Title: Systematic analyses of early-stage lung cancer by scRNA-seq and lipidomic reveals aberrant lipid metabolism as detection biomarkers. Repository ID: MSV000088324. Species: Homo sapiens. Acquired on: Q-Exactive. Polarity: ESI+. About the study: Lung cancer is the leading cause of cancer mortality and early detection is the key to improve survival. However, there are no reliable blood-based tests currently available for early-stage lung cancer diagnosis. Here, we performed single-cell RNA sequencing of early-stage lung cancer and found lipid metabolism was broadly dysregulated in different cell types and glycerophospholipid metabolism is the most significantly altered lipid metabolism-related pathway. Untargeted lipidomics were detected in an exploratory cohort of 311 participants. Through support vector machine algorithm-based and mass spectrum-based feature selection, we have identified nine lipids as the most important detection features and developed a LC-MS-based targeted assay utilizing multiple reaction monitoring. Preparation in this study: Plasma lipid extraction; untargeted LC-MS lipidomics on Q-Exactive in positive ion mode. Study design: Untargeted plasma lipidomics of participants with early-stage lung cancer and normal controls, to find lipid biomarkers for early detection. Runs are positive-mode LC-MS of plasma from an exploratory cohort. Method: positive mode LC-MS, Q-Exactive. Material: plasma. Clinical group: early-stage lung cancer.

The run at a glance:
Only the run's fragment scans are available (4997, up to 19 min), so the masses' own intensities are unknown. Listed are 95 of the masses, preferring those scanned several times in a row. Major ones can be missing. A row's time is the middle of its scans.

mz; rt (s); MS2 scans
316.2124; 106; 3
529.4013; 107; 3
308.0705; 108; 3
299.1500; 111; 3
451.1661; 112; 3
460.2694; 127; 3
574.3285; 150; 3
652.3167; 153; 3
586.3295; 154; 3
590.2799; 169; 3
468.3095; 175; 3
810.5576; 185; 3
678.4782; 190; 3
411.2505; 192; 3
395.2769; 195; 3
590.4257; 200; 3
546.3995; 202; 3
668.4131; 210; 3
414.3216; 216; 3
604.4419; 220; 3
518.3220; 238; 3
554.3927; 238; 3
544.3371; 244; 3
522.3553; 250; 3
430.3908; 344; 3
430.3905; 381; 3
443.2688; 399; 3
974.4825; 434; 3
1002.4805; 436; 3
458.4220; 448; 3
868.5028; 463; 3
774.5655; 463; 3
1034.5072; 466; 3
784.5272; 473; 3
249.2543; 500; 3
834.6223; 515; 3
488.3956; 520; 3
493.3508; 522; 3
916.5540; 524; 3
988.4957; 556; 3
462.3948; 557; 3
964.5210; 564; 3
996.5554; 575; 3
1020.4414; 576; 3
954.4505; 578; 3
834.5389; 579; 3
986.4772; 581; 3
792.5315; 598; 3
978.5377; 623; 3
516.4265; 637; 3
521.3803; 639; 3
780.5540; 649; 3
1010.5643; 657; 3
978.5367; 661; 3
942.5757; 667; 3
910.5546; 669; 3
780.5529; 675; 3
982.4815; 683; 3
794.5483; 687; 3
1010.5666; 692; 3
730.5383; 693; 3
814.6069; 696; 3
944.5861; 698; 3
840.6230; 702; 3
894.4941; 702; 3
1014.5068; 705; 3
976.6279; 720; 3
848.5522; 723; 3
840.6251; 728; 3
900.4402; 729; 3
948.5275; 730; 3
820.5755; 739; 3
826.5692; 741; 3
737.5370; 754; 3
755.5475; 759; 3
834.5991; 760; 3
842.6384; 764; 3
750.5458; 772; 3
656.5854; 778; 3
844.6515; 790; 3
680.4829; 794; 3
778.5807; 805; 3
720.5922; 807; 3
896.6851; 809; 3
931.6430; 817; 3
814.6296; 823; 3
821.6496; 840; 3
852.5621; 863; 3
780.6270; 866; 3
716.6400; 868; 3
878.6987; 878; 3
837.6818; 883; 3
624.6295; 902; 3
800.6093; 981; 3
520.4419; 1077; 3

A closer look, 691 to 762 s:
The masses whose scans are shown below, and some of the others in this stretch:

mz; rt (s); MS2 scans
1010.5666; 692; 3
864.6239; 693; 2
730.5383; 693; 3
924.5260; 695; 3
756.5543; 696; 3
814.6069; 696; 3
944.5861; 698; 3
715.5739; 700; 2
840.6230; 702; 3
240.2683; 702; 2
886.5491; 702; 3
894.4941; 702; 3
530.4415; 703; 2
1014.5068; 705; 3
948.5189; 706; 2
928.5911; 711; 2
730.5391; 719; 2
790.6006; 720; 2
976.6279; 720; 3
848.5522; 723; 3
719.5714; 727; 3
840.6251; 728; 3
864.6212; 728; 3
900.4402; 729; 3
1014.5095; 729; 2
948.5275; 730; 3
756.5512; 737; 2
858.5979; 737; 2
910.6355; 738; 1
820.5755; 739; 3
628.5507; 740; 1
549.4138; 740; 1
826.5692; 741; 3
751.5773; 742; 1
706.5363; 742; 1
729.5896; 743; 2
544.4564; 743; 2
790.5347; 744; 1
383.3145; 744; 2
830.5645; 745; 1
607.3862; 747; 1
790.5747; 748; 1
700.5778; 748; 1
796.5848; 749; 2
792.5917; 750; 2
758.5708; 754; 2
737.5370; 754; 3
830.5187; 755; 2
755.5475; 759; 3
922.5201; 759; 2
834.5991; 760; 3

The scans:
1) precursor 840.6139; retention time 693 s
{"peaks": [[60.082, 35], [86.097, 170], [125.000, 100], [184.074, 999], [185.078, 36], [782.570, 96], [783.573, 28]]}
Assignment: Tentative composition C47H87NO9P+. Confidence 0.50.
Peak assignments:
782.570: C44H81NO8P+ (C3H6O lost)
125.000: C2H6O4P+
86.097: C5H12N+

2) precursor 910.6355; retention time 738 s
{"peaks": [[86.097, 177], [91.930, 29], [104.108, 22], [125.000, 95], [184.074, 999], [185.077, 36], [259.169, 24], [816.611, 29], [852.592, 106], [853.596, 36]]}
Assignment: PC 46:10, C54H88NO8P, [M+H]+; phosphatidylcholine by its class-specific fragments.
Peak assignments:
852.592: C51H83NO7P+ (C3H6O lost)
125.000: C2H6O4P+
86.097: C5H12N+

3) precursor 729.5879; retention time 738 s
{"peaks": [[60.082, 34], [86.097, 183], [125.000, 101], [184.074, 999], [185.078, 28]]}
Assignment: SM 36:2;O2, C41H81N2O6P, [M+H]+; sphingomyelin by its class-specific fragments.
Peak assignments:
125.000: C2H6O4P+
86.097: C5H12N+

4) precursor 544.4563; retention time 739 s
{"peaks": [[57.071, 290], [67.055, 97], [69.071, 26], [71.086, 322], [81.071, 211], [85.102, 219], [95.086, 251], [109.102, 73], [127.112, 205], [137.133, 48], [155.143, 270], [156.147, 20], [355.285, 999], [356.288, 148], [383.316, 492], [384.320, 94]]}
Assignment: C31H62NO6+; most likely C31H58O6 as [M+NH4]+. No structure assigned. Confidence 1.00.
Peak assignments:
383.316: C23H43O4+
355.285: C21H39O4+
155.143: C10H19O+
137.133: C10H17+
127.112: C8H15O+
109.102: C8H13+
95.086: C7H11+
85.102: C6H13+
81.071: C6H9+
71.086: C5H11+
67.055: C5H7+
57.071: C4H9+

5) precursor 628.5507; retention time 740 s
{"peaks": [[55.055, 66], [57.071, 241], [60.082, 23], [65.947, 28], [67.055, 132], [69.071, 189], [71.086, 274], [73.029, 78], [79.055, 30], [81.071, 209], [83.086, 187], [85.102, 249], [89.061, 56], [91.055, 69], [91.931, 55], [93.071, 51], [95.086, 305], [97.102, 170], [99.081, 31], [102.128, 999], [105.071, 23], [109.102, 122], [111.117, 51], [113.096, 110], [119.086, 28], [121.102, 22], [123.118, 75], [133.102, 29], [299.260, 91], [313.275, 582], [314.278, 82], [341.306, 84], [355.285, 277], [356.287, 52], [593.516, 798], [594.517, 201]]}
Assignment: The ion is C37H74NO6+. Confidence 0.99.
Peak assignments:
593.516: C37H69O5+ (H2O + NH3 lost)
355.285: C21H39O4+
341.306: C21H41O3+
313.275: C19H37O3+
299.260: C18H35O3+
123.118: C9H15+
113.096: C7H13O+
111.117: C8H15+
109.102: C8H13+
97.102: C7H13+
95.086: C7H11+
93.071: C7H9+
91.055: C7H7+
85.102: C6H13+
83.086: C6H11+
81.071: C6H9+
73.029: C3H5O2+
71.086: C5H11+
69.071: C5H9+
67.055: C5H7+
57.071: C4H9+
55.055: C4H7+

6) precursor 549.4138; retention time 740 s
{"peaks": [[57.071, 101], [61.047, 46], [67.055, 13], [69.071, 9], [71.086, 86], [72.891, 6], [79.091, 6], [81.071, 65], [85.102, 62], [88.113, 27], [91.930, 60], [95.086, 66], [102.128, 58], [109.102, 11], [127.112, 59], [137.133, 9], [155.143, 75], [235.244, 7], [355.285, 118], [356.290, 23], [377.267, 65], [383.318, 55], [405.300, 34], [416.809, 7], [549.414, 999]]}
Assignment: Elutes with scan 4, and together they fit one molecule, C31H58O6, as [M+NH4]+ there and [M+Na]+ here. So this ion is probably C31H58NaO6+.
Peak assignments:
549.414: C31H58NaO6+ precursor
405.300: C23H42NaO4+
377.267: C21H38NaO4+
235.244: C17H31+
155.143: C10H19O+
137.133: C10H17+
127.112: C8H15O+
109.102: C8H13+
95.086: C7H11+
85.102: C6H13+
81.071: C6H9+
71.086: C5H11+
69.071: C5H9+
67.055: C5H7+
57.071: C4H9+

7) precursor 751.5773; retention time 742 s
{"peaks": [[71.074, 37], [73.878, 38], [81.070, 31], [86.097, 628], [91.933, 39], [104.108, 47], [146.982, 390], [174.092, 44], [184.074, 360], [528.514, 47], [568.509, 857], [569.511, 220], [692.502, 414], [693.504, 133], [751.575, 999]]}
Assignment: Appears at about the same time as scan 3, and together they fit one molecule, C41H81N2O6P, as [M+H]+ there and [M+Na]+ here. The ion is then C41H81N2NaO6P+.
Peak assignments:
751.575: C41H81N2NaO6P+ precursor
692.502: C38H72NNaO6P+ (C3H9N lost)
174.092: C11H12NO+
104.108: C5H14NO+
86.097: C5H12N+

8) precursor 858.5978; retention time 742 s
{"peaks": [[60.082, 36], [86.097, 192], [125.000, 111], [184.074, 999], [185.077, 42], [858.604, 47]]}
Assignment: phosphatidylcholine; PC 42:8; C50H84NO8P; [M+H]+.
Peak assignments:
858.604: C50H85NO8P+ precursor
125.000: C2H6O4P+
86.097: C5H12N+

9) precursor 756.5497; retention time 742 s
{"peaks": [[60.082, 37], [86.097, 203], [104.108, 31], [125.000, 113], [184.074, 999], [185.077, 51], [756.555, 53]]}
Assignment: Lipid PC 34:3 (C42H78NO8P, [M+H]+); chains and positions are not fixed. Confidence 0.98.
Peak assignments:
756.555: C42H79NO8P+ precursor
125.000: C2H6O4P+
86.097: C5H12N+

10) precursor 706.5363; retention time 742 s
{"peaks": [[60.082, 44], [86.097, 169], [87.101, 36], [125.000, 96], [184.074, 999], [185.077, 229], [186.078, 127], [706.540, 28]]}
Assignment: phosphatidylcholine; PC 30:0; C38H76NO8P; [M+H]+.
Peak assignments:
706.540: C38H77NO8P+ precursor
125.000: C2H6O4P+
86.097: C5H12N+
60.082: C3H10N+

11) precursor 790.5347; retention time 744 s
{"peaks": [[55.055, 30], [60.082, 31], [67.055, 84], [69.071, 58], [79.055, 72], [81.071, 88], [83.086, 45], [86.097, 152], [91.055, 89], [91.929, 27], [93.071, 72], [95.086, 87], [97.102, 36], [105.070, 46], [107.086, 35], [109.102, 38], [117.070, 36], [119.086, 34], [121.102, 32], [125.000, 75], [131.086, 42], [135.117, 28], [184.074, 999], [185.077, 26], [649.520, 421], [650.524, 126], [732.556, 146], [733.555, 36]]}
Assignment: The ion is C45H77NO8P+. Confidence 1.00. Class: Glycerophospholipids.
Peak assignments:
131.086: C10H11+
125.000: C2H6O4P+
105.070: C8H9+
95.086: C7H11+
93.071: C7H9+
91.055: C7H7+
86.097: C5H12N+
83.086: C6H11+
81.071: C6H9+
79.055: C6H7+
69.071: C5H9+
67.055: C5H7+

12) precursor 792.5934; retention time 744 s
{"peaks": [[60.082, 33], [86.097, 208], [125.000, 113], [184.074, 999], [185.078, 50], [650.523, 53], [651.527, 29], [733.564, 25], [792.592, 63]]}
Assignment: [M+H]+ of PC O-38:6, C46H82NO7P (rule-based lipid annotation).
Peak assignments:
792.592: C46H83NO7P+ precursor
125.000: C2H6O4P+
86.097: C5H12N+

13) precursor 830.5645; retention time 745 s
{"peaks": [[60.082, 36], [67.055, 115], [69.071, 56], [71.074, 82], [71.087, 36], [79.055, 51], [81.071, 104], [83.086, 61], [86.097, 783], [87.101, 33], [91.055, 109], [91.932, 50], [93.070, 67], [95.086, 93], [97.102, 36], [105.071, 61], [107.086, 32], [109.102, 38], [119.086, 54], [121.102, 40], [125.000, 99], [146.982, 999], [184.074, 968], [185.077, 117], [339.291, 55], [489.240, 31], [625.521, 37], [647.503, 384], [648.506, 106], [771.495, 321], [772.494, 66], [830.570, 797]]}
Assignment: The ion is C46H82NNaO8P+. Confidence 0.92. Class: Glycerophospholipids.
Peak assignments:
830.570: C46H82NNaO8P+ precursor
772.494: C42H72NNaO8P+ (C4H10 lost)
771.495: C43H73NaO8P+ (C3H9N lost)
146.982: C2H5NaO4P+
121.102: C9H13+
119.086: C9H11+
105.071: C8H9+
95.086: C7H11+
93.070: C7H9+
91.055: C7H7+
86.097: C5H12N+
83.086: C6H11+
81.071: C6H9+
79.055: C6H7+
69.071: C5H9+
67.055: C5H7+

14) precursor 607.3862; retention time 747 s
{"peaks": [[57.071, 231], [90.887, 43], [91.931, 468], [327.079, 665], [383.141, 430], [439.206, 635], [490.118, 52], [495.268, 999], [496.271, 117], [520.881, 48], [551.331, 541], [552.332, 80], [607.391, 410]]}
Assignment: C38H56O4P+; most likely C38H55O4P as [M+H]+. No structure assigned. Confidence 0.95.
Possible structures for C38H55O4P [M+H]+ (probability):
CC(C)(C)c1ccc(OP(=O)(Oc2ccc(C(C)(C)C)cc2C(C)(C)C)Oc2ccc(C(C)(C)C)cc2C(C)(C)C)cc1 (in silico), p=15%
(2-tert-butylphenyl) bis(2,4-ditert-butylphenyl) phosphate, CC(C)(C)c1ccc(OP(=O)(Oc2ccccc2C(C)(C)C)Oc2ccc(C(C)(C)C)cc2C(C)(C)C)c(C(C)(C)C)c1, p=14%
none of these, p=71%
Peak assignments:
607.391: C38H56O4P+ precursor
551.331: C34H48O4P+ (C4H8 lost)
495.268: C30H40O4P+
439.206: C26H32O4P+
383.141: C22H24O4P+
327.079: C18H16O4P+
57.071: C4H9+

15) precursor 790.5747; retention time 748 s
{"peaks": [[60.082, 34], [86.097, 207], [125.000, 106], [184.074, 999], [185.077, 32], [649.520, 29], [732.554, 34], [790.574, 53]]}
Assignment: Lipid: PC O-38:7 (C46H80NO7P, [M+H]+).
Peak assignments:
790.574: C46H81NO7P+ precursor
125.000: C2H6O4P+
86.097: C5H12N+

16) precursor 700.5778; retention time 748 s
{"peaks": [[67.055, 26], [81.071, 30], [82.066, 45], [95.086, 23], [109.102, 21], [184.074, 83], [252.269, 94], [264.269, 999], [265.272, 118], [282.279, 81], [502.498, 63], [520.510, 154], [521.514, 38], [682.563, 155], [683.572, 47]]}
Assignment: HexCer 18:1;O2/16:0, C40H77NO8, [M+H]+ (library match).
Peak assignments:
682.563: C40H76NO7+ (H2O lost)
520.510: C34H66NO2+
502.498: C34H64NO+
282.279: C18H36NO+
264.269: C18H34N+
252.269: C17H34N+

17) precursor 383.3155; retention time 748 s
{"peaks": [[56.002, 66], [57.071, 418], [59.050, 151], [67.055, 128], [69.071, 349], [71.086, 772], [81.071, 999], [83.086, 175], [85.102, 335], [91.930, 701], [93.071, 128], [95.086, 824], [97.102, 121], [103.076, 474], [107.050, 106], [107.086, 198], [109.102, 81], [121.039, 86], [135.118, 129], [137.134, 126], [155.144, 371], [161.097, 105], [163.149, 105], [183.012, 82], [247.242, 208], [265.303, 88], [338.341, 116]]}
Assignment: The ion is C23H43O4+. Possibly formed in the source. Confidence 0.92.
Peak assignments:
247.242: C18H31+
163.149: C12H19+
161.097: C11H13O+
155.144: C10H19O+
137.134: C10H17+
135.118: C10H15+
109.102: C8H13+
107.086: C8H11+
107.050: C7H7O+
103.076: C5H11O2+
97.102: C7H13+
95.086: C7H11+
93.071: C7H9+
85.102: C6H13+
83.086: C6H11+
81.071: C6H9+
71.086: C5H11+
69.071: C5H9+
67.055: C5H7+
59.050: C3H7O+
57.071: C4H9+

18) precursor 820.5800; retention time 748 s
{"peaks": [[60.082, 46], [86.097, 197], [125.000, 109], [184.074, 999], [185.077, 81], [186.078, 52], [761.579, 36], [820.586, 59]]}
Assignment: C47H83NO8P+; most likely C47H82NO8P as [M+H]+. No structure assigned. Confidence 0.98.
Peak assignments:
820.586: C47H83NO8P+ precursor
125.000: C2H6O4P+
86.097: C5H12N+
60.082: C3H10N+

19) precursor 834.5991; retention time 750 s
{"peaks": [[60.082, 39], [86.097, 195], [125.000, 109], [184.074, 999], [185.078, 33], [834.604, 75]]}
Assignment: Lipid: PC 40:6 (C48H84NO8P, [M+H]+).
Peak assignments:
834.604: C48H85NO8P+ precursor
125.000: C2H6O4P+
86.097: C5H12N+

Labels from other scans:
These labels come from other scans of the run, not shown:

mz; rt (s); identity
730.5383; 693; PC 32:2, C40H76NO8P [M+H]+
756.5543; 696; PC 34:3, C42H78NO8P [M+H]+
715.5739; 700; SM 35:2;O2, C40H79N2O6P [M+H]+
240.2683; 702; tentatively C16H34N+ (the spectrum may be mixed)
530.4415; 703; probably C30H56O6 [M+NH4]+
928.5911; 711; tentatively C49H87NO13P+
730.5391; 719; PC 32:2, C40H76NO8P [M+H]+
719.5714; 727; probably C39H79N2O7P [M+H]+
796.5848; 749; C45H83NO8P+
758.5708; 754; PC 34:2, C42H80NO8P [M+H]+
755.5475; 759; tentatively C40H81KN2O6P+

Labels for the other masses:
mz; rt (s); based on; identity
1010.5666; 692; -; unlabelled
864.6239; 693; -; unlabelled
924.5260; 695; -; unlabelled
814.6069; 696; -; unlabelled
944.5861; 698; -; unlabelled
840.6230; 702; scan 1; tentatively C47H87NO9P+
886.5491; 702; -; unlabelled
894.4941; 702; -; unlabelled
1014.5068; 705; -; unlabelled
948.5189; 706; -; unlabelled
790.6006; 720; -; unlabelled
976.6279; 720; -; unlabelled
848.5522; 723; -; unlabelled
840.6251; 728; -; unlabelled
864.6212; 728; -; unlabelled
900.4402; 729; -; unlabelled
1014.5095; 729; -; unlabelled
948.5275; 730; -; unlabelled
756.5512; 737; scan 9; PC 34:3, C42H78NO8P [M+H]+
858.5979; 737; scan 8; PC 42:8, C50H84NO8P [M+H]+
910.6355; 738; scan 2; PC 46:10, C54H88NO8P [M+H]+
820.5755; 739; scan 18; probably C47H82NO8P [M+H]+
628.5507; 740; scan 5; C37H74NO6+
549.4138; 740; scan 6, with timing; probably [M+Na]+ of the molecule that gives 544.4564 (C31H58O6)
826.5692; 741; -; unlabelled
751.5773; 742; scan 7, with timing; probably [M+Na]+ of the molecule that gives 729.5896 (SM 36:2;O2)
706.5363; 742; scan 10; PC 30:0, C38H76NO8P [M+H]+
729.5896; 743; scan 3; SM 36:2;O2, C41H81N2O6P [M+H]+
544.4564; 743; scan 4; probably C31H58O6 [M+NH4]+
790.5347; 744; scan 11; C45H77NO8P+
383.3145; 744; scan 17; probably C23H43O4+
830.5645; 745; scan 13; C46H82NNaO8P+
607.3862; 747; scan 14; probably C38H55O4P [M+H]+
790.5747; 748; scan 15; PC O-38:7, C46H80NO7P [M+H]+
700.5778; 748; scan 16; putatively HexCer 18:1;O2/16:0, C40H77NO8 [M+H]+
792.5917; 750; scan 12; PC O-38:6, C46H82NO7P [M+H]+
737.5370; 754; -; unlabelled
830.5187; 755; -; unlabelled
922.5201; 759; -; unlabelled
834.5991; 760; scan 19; PC 40:6, C48H84NO8P [M+H]+

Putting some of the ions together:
- At 743 s, 2 masses probably come from one molecule, SM 36:2;O2 (C41H81N2O6P): 729.5896 [M+H]+ and 751.5773 [M+Na]+.
- At 743 s, 2 masses probably come from one molecule, C31H58O6: 544.4564 [M+NH4]+ and 549.4138 [M+Na]+.